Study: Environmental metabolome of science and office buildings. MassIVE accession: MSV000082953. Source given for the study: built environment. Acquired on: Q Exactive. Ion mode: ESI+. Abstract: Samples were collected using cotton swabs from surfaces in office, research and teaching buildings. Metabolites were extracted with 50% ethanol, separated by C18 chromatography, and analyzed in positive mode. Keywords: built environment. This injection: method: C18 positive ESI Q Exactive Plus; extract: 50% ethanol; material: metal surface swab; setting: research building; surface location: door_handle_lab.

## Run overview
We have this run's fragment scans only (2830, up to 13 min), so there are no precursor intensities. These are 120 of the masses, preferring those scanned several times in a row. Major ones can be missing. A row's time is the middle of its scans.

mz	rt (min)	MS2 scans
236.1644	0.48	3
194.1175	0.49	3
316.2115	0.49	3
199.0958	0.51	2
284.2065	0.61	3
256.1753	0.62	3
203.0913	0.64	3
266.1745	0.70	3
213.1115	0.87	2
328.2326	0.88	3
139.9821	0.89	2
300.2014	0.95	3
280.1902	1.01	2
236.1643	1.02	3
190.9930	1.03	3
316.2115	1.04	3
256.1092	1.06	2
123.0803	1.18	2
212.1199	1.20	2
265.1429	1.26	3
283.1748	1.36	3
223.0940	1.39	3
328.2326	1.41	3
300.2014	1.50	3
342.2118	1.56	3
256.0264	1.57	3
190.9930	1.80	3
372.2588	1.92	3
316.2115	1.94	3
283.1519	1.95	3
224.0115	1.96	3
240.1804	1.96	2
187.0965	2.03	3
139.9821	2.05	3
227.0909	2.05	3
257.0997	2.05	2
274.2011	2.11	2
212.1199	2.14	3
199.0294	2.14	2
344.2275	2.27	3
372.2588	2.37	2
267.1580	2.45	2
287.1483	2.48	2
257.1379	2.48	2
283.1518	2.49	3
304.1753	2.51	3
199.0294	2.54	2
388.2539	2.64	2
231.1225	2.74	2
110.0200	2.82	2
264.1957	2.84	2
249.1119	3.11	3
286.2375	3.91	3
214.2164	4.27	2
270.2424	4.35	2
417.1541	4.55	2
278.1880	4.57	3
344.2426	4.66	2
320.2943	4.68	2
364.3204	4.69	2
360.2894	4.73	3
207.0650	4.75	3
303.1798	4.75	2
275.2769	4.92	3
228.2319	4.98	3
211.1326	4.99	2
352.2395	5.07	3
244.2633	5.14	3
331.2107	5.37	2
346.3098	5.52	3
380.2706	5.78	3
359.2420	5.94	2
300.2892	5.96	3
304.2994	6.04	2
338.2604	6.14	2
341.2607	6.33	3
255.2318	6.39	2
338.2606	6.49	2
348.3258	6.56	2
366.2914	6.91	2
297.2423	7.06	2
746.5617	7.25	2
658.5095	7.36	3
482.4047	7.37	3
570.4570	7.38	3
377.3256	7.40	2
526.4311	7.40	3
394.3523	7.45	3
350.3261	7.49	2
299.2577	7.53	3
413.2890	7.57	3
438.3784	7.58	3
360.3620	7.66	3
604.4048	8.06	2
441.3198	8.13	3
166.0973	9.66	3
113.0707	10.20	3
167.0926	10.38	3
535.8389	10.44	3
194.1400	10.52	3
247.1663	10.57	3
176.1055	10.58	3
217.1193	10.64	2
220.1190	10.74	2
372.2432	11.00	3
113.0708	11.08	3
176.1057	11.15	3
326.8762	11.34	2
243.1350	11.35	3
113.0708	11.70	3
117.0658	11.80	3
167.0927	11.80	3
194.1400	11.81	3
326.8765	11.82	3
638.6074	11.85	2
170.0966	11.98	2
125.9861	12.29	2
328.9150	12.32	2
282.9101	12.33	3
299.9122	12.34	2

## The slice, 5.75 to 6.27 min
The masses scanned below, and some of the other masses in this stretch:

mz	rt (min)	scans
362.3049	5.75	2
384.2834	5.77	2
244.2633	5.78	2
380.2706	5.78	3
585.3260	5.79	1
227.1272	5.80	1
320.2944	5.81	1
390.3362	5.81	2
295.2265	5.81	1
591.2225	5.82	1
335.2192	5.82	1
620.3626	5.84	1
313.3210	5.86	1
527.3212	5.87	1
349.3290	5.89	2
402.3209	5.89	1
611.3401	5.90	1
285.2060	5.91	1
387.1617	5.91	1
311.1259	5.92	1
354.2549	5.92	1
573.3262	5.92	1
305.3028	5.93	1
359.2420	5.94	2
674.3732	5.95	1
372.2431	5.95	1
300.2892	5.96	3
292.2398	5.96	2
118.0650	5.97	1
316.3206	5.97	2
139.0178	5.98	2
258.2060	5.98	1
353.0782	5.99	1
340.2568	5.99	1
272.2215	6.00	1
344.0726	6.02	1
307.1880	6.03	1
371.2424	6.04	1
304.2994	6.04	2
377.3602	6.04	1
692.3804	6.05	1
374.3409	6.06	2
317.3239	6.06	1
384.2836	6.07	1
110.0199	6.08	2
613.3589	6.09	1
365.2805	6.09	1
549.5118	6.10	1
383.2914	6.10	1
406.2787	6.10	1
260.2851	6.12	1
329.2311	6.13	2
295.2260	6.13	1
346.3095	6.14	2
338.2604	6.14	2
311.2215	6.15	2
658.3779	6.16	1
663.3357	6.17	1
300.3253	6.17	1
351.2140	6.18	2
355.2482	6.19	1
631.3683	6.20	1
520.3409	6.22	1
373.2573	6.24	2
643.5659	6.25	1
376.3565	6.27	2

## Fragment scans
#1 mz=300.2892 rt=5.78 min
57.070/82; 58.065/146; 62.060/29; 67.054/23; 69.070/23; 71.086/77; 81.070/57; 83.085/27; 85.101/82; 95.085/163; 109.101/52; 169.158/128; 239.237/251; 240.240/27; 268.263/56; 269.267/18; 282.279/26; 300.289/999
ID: The ion is C18H38NO2+. Confidence 1.00.
Peak assignments:
57.070 = C4H9+
58.065 = C3H8N+
62.060 = C2H8NO+
67.054 = C5H7+
69.070 = C5H9+
71.086 = C5H11+
81.070 = C6H9+
83.085 = C6H11+
85.101 = C6H13+
95.085 = C7H11+
109.101 = C8H13+
169.158 = C11H21O+
239.237 = C16H31O+
268.263 = C17H34NO+
282.279 = C18H36NO+
300.289 = precursor

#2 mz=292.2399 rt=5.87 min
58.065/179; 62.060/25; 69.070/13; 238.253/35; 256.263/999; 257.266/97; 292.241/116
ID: Losses from the precursor: HCl to 256.263. By mass alone: 58.065 C3H8N+. Ranked ion formulas (unconfirmed): C16H35ClNO+, score 0.08. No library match.

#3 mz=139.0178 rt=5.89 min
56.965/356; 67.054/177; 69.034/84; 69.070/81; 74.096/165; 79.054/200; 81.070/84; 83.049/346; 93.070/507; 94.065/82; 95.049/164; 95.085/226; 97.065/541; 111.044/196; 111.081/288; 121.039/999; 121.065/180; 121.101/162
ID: No confident formula. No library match.

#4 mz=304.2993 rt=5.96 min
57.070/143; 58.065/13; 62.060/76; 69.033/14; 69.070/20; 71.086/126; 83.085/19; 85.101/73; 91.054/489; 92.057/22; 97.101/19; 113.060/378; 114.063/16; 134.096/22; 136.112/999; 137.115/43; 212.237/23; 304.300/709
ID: Ion C21H38N+, likely [M]+ of C21H38N; structure open. Confidence 0.85.
Peak assignments:
57.070 = C4H9+
71.086 = C5H11+
85.101 = C6H13+
91.054 = C7H7+
136.112 = C9H14N+
304.300 = precursor

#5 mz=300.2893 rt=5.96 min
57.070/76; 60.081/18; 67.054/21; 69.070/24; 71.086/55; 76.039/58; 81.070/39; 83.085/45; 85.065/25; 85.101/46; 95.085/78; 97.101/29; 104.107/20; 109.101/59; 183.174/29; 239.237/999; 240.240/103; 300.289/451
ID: The ion is C18H38NO2+. Confidence 1.00.
Peak assignments:
57.070 = C4H9+
71.086 = C5H11+
76.039 = C2H6NO2+
83.085 = C6H11+
85.101 = C6H13+
95.085 = C7H11+
109.101 = C8H13+
239.237 = C16H31O+
300.289 = precursor

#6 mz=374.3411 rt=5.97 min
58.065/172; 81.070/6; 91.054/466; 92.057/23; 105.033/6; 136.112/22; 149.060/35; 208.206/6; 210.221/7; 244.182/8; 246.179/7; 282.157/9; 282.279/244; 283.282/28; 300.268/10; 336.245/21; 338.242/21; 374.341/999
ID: The ion is C25H44NO+. Confidence 1.00. Class: Benzene and substituted derivatives.
Peak assignments:
58.065 = C3H8N+
91.054 = C7H7+
136.112 = C9H14N+
282.279 = C18H36NO+
374.341 = precursor

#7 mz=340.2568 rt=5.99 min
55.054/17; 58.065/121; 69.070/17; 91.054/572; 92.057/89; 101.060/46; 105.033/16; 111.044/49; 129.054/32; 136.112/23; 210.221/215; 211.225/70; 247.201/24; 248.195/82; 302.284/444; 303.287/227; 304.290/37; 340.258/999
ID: By mass alone: 129.054 C6H9O3+, 111.044 C6H7O2+, 101.060 C5H9O2+, 91.054 C7H7+, 58.065 C3H8N+. No confident formula. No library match.

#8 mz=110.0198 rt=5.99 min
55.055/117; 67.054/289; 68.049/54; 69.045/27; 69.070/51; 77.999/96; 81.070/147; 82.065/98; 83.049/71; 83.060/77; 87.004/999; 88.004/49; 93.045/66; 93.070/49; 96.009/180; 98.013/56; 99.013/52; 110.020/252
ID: No confident formula. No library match.

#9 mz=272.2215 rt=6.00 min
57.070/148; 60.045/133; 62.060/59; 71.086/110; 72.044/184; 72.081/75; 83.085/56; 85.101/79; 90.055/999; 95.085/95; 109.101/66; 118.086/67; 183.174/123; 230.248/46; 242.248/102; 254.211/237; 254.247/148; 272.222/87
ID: Tentatively 3-(dodecanoylamino)propanoic acid, CCCCCCCCCCCC(=O)NCCC(=O)O or a related isomer (C15H29NO3, [M+H]+). Confidence 0.69.
Peak assignments:
57.070 = C4H9+
60.045 = C2H6NO+
62.060 = C2H8NO+
71.086 = C5H11+
72.044 = C3H6NO+
72.081 = C4H10N+
83.085 = C6H11+
85.101 = C6H13+
90.055 = C3H8NO2+
95.085 = C7H11+
109.101 = C8H13+
118.086 = C5H12NO2+
183.174 = C12H23O+
254.211 = C15H28NO2+
272.222 = precursor

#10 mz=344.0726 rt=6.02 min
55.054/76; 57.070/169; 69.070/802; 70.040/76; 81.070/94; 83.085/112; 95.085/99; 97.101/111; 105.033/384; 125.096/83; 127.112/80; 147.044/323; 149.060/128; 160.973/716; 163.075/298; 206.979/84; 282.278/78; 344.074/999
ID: By mass alone: 127.112 C8H15O+, 125.096 C8H13O+, 97.101 C7H13+, 95.085 C7H11+, 83.085 C6H11+, 81.070 C6H9+, 70.040 C2H4N3+, 69.070 C5H9+, 57.070 C4H9+, 55.054 C4H7+. No confident formula. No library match.

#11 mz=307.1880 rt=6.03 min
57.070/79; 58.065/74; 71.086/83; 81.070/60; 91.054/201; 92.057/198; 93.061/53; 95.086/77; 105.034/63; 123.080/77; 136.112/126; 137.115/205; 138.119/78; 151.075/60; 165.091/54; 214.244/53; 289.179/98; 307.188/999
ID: By mass alone: 136.112 C9H14N+, 123.080 C8H11O+, 95.086 C7H11+, 91.054 C7H7+, 81.070 C6H9+, 71.086 C5H11+, 58.065 C3H8N+, 57.070 C4H9+. No confident formula. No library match.

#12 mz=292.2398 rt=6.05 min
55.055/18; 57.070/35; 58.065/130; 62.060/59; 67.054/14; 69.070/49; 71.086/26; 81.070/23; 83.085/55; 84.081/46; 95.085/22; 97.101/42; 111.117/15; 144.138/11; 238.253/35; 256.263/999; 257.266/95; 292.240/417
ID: Losses from the precursor: HCl to 256.263. By mass alone: 83.085 C6H11+, 62.060 C2H8NO+, 58.065 C3H8N+. Ranked ion formulas (unconfirmed): C16H35ClNO+, score 0.09. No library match.

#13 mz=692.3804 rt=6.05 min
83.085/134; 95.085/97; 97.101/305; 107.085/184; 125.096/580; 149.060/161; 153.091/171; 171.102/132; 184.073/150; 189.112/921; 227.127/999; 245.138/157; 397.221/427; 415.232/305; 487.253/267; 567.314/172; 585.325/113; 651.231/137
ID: By mass alone: 171.102 C9H15O3+, 125.096 C8H13O+, 107.085 C8H11+, 97.101 C7H13+, 95.085 C7H11+, 83.085 C6H11+. No confident formula. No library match.

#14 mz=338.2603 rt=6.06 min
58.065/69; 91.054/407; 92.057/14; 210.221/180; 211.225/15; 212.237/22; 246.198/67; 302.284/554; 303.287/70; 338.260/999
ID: The ion is C21H37ClN+. Confidence 1.00. Class: Benzene and substituted derivatives.
Peak assignments:
58.065 = C3H8N+
91.054 = C7H7+
210.221 = C14H28N+
246.198 = C14H29ClN+
302.284 = C21H36N+
338.260 = precursor

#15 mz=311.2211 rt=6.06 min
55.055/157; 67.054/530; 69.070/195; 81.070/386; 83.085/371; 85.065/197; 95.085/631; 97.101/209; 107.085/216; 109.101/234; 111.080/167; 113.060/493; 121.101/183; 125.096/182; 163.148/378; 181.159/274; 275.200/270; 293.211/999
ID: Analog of FA 18:2;O; mass difference +13.9793, +O -H2. Formula C18H30O4, [M+H]+. Treat the relationship as a lead only.
Peak assignments:
55.055 = C4H7+
67.054 = C5H7+
69.070 = C5H9+
81.070 = C6H9+
83.085 = C6H11+
85.065 = C5H9O+
95.085 = C7H11+
97.101 = C7H13+
107.085 = C8H11+
109.101 = C8H13+
111.080 = C7H11O+
113.060 = C6H9O2+
121.101 = C9H13+
125.096 = C8H13O+
163.148 = C12H19+
181.159 = C12H21O+
275.200 = C18H27O2+
293.211 = C18H29O3+

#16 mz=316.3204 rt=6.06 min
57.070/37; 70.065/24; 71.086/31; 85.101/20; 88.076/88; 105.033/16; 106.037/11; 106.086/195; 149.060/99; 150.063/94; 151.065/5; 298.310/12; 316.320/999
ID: The ion is C19H42NO2+. Confidence 0.99.
Peak assignments:
57.070 = C4H9+
71.086 = C5H11+
85.101 = C6H13+
298.310 = C19H40NO+
316.320 = precursor

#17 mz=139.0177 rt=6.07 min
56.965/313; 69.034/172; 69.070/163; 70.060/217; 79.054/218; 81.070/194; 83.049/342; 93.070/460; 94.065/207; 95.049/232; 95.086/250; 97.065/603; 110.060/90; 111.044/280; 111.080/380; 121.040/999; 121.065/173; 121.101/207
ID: No confident formula. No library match.

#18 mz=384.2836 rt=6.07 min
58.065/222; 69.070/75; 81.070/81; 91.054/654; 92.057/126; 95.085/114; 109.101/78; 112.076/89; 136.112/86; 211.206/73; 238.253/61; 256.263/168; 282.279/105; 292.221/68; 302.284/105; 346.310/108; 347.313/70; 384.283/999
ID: By mass alone: 136.112 C9H14N+, 112.076 C6H10NO+, 109.101 C8H13+, 95.085 C7H11+, 91.054 C7H7+, 81.070 C6H9+, 69.070 C5H9+, 58.065 C3H8N+. No confident formula. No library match.

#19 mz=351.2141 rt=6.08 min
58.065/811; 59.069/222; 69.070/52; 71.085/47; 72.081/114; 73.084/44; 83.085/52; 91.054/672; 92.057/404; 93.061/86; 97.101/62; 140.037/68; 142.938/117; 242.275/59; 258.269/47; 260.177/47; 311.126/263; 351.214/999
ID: Best ion formula, uncertain: C18H32NaO5+. This scan alone may not settle the call.

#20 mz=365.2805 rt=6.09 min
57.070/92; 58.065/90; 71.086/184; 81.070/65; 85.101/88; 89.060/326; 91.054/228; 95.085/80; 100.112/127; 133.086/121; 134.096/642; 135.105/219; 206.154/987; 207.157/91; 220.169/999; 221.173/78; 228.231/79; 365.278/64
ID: By mass alone: 134.096 C9H12N+, 133.086 C6H13O3+, 100.112 C6H14N+, 95.085 C7H11+, 91.054 C7H7+, 89.060 C4H9O2+, 85.101 C6H13+, 81.070 C6H9+, 71.086 C5H11+, 58.065 C3H8N+, 57.070 C4H9+. No confident formula. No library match.

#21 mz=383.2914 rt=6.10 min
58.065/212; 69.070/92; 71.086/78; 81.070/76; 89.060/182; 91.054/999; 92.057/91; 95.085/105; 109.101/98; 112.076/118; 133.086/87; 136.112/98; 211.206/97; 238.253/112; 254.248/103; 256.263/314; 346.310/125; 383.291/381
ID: By mass alone: 136.112 C9H14N+, 133.086 C6H13O3+, 112.076 C6H10NO+, 109.101 C8H13+, 95.085 C7H11+, 91.054 C7H7+, 89.060 C4H9O2+, 81.070 C6H9+, 71.086 C5H11+, 69.070 C5H9+, 58.065 C3H8N+. No confident formula. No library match.

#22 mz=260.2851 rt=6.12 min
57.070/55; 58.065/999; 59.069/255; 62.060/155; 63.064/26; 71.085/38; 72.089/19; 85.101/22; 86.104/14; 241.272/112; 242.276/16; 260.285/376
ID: By mass alone: 58.065 C3H8N+, 57.070 C4H9+. No confident formula. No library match.

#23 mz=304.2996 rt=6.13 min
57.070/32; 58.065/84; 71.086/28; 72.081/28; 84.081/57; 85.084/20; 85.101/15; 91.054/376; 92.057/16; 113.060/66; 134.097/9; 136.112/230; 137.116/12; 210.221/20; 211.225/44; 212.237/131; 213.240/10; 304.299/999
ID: The ion is C21H38N+. Confidence 1.00. Class: Benzene and substituted derivatives.
Peak assignments:
57.070 = C4H9+
58.065 = C3H8N+
71.086 = C5H11+
72.081 = C4H10N+
84.081 = C5H10N+
85.101 = C6H13+
91.054 = C7H7+
136.112 = C9H14N+
210.221 = C14H28N+
212.237 = C14H30N+
304.299 = precursor
Possible structures for C21H38N [M]+ (probability):
benzyl-dodecan-2-yl-dimethylazanium, CCCCCCCCCCC(C)[N+](C)(C)Cc1ccccc1 0.50
something else 0.50

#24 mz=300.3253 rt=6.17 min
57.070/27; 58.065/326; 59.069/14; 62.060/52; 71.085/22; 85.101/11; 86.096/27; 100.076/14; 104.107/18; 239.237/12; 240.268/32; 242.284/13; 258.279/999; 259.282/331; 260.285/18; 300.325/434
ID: The ion is C19H42NO+. Confidence 0.97. Class: Organonitrogen compounds.
Peak assignments:
58.065 = C3H8N+
62.060 = C2H8NO+
258.279 = C16H36NO+
300.325 = precursor
Possible structures for C19H42NO [M]+ (probability):
2-hydroxypropyl-dimethyl-tetradecylazanium, CCCCCCCCCCCCCC[N+](C)(C)CC(C)O 0.19
something else 0.81

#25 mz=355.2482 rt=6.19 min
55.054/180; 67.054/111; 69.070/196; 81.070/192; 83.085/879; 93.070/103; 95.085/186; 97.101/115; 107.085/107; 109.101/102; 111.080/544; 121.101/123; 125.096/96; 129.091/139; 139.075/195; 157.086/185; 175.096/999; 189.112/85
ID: The ion is C20H35O5+. Confidence 0.98.
Peak assignments:
55.054 = C4H7+
67.054 = C5H7+
69.070 = C5H9+
81.070 = C6H9+
83.085 = C6H11+
93.070 = C7H9+
95.085 = C7H11+
97.101 = C7H13+
107.085 = C8H11+
109.101 = C8H13+
111.080 = C7H11O+
121.101 = C9H13+
125.096 = C8H13O+
129.091 = C7H13O2+
139.075 = C8H11O2+
157.086 = C8H13O3+
175.096 = C8H15O4+
189.112 = C9H17O4+

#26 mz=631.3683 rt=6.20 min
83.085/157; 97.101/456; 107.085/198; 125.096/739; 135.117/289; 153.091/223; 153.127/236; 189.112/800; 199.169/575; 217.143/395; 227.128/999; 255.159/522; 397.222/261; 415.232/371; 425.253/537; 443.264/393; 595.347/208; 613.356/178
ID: The ion is C32H55O12+. Confidence 0.99. Class: Glycerolipids.
Peak assignments:
83.085 = C6H11+
97.101 = C7H13+
107.085 = C8H11+
125.096 = C8H13O+
135.117 = C10H15+
153.091 = C9H13O2+
153.127 = C10H17O+
189.112 = C9H17O4+
199.169 = C12H23O2+
217.143 = C11H21O4+
227.128 = C12H19O4+
255.159 = C14H23O4+
397.222 = C21H33O7+
415.232 = C21H35O8+
425.253 = C23H37O7+
443.264 = C23H39O8+
595.347 = C32H51O10+
613.356 = C32H53O11+

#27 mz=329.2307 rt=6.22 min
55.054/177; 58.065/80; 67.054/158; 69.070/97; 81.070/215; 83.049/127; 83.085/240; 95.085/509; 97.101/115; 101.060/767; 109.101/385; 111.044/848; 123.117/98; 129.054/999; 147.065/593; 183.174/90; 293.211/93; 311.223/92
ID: The ion is C18H33O5+. Confidence 0.98.
Peak assignments:
55.054 = C4H7+
67.054 = C5H7+
69.070 = C5H9+
81.070 = C6H9+
83.049 = C5H7O+
83.085 = C6H11+
95.085 = C7H11+
97.101 = C7H13+
101.060 = C5H9O2+
109.101 = C8H13+
111.044 = C6H7O2+
123.117 = C9H15+
129.054 = C6H9O3+
147.065 = C6H11O4+
183.174 = C12H23O+
293.211 = C18H29O3+

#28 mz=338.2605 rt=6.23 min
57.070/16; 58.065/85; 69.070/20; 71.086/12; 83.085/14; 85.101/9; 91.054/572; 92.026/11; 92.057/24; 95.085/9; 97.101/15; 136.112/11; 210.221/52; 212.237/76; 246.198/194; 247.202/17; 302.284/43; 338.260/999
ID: The ion is C21H37ClN+. Confidence 1.00. Class: Benzene and substituted derivatives.
Peak assignments:
58.065 = C3H8N+
91.054 = C7H7+
210.221 = C14H28N+
212.237 = C14H30N+
246.198 = C14H29ClN+
302.284 = C21H36N+
338.260 = precursor

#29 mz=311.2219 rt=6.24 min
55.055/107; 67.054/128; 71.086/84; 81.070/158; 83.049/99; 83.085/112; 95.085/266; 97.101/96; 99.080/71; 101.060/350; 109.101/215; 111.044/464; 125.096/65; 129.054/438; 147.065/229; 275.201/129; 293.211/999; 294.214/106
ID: The ion is C18H31O4+. Confidence 0.93.
Peak assignments:
55.055 = C4H7+
67.054 = C5H7+
71.086 = C5H11+
81.070 = C6H9+
83.049 = C5H7O+
83.085 = C6H11+
95.085 = C7H11+
97.101 = C7H13+
99.080 = C6H11O+
101.060 = C5H9O2+
109.101 = C8H13+
111.044 = C6H7O2+
125.096 = C8H13O+
129.054 = C6H9O3+
147.065 = C6H11O4+
275.201 = C18H27O2+
293.211 = C18H29O3+

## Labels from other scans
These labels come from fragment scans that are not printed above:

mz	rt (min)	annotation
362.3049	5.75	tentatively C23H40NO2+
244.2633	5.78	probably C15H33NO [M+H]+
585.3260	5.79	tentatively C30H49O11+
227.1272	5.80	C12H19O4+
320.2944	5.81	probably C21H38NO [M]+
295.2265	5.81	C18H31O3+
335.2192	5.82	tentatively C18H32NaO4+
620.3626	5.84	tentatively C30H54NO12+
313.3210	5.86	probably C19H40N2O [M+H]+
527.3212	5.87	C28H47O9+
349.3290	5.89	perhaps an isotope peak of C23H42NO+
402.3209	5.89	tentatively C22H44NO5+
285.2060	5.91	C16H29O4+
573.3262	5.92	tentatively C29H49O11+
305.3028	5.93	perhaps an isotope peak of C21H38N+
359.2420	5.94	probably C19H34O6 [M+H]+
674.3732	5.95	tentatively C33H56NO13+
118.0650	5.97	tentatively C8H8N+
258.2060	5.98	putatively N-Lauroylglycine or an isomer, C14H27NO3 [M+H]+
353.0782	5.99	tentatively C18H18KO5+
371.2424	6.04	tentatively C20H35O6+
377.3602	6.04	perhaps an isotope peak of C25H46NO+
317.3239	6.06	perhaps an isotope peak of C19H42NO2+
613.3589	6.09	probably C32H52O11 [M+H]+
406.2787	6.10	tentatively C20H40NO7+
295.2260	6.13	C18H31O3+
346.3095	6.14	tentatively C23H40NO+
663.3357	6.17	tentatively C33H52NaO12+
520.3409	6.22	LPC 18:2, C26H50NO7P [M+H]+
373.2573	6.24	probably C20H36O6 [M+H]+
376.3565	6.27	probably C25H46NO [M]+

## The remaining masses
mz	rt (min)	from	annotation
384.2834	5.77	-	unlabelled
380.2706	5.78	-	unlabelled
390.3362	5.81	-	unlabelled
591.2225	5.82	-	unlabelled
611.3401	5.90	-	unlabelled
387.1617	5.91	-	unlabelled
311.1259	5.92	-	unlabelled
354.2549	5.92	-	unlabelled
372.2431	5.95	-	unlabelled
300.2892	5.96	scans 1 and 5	C18H38NO2+
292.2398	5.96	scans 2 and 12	unlabelled
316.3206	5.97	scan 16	C19H42NO2+
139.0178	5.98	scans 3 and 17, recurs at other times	unlabelled (perhaps background, or a peak's tail)
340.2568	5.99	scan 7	unlabelled
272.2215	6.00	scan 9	tentatively 3-(dodecanoylamino)propanoic acid or an isomer, C15H29NO3 [M+H]+
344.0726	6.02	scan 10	unlabelled
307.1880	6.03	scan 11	unlabelled
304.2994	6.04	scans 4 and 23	probably C21H38N [M]+
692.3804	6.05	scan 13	unlabelled
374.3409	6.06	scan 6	C25H44NO+
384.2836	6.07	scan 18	unlabelled
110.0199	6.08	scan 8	unlabelled
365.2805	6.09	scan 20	unlabelled
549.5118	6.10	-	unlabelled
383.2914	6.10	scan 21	unlabelled
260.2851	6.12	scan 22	unlabelled
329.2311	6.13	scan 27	C18H33O5+
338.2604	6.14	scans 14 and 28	C21H37ClN+
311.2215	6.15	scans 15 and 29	probably C18H30O4 [M+H]+
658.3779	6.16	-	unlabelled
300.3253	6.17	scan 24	C19H42NO+
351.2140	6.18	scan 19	tentatively C18H32NaO5+
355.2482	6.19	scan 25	C20H35O5+
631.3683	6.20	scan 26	C32H55O12+
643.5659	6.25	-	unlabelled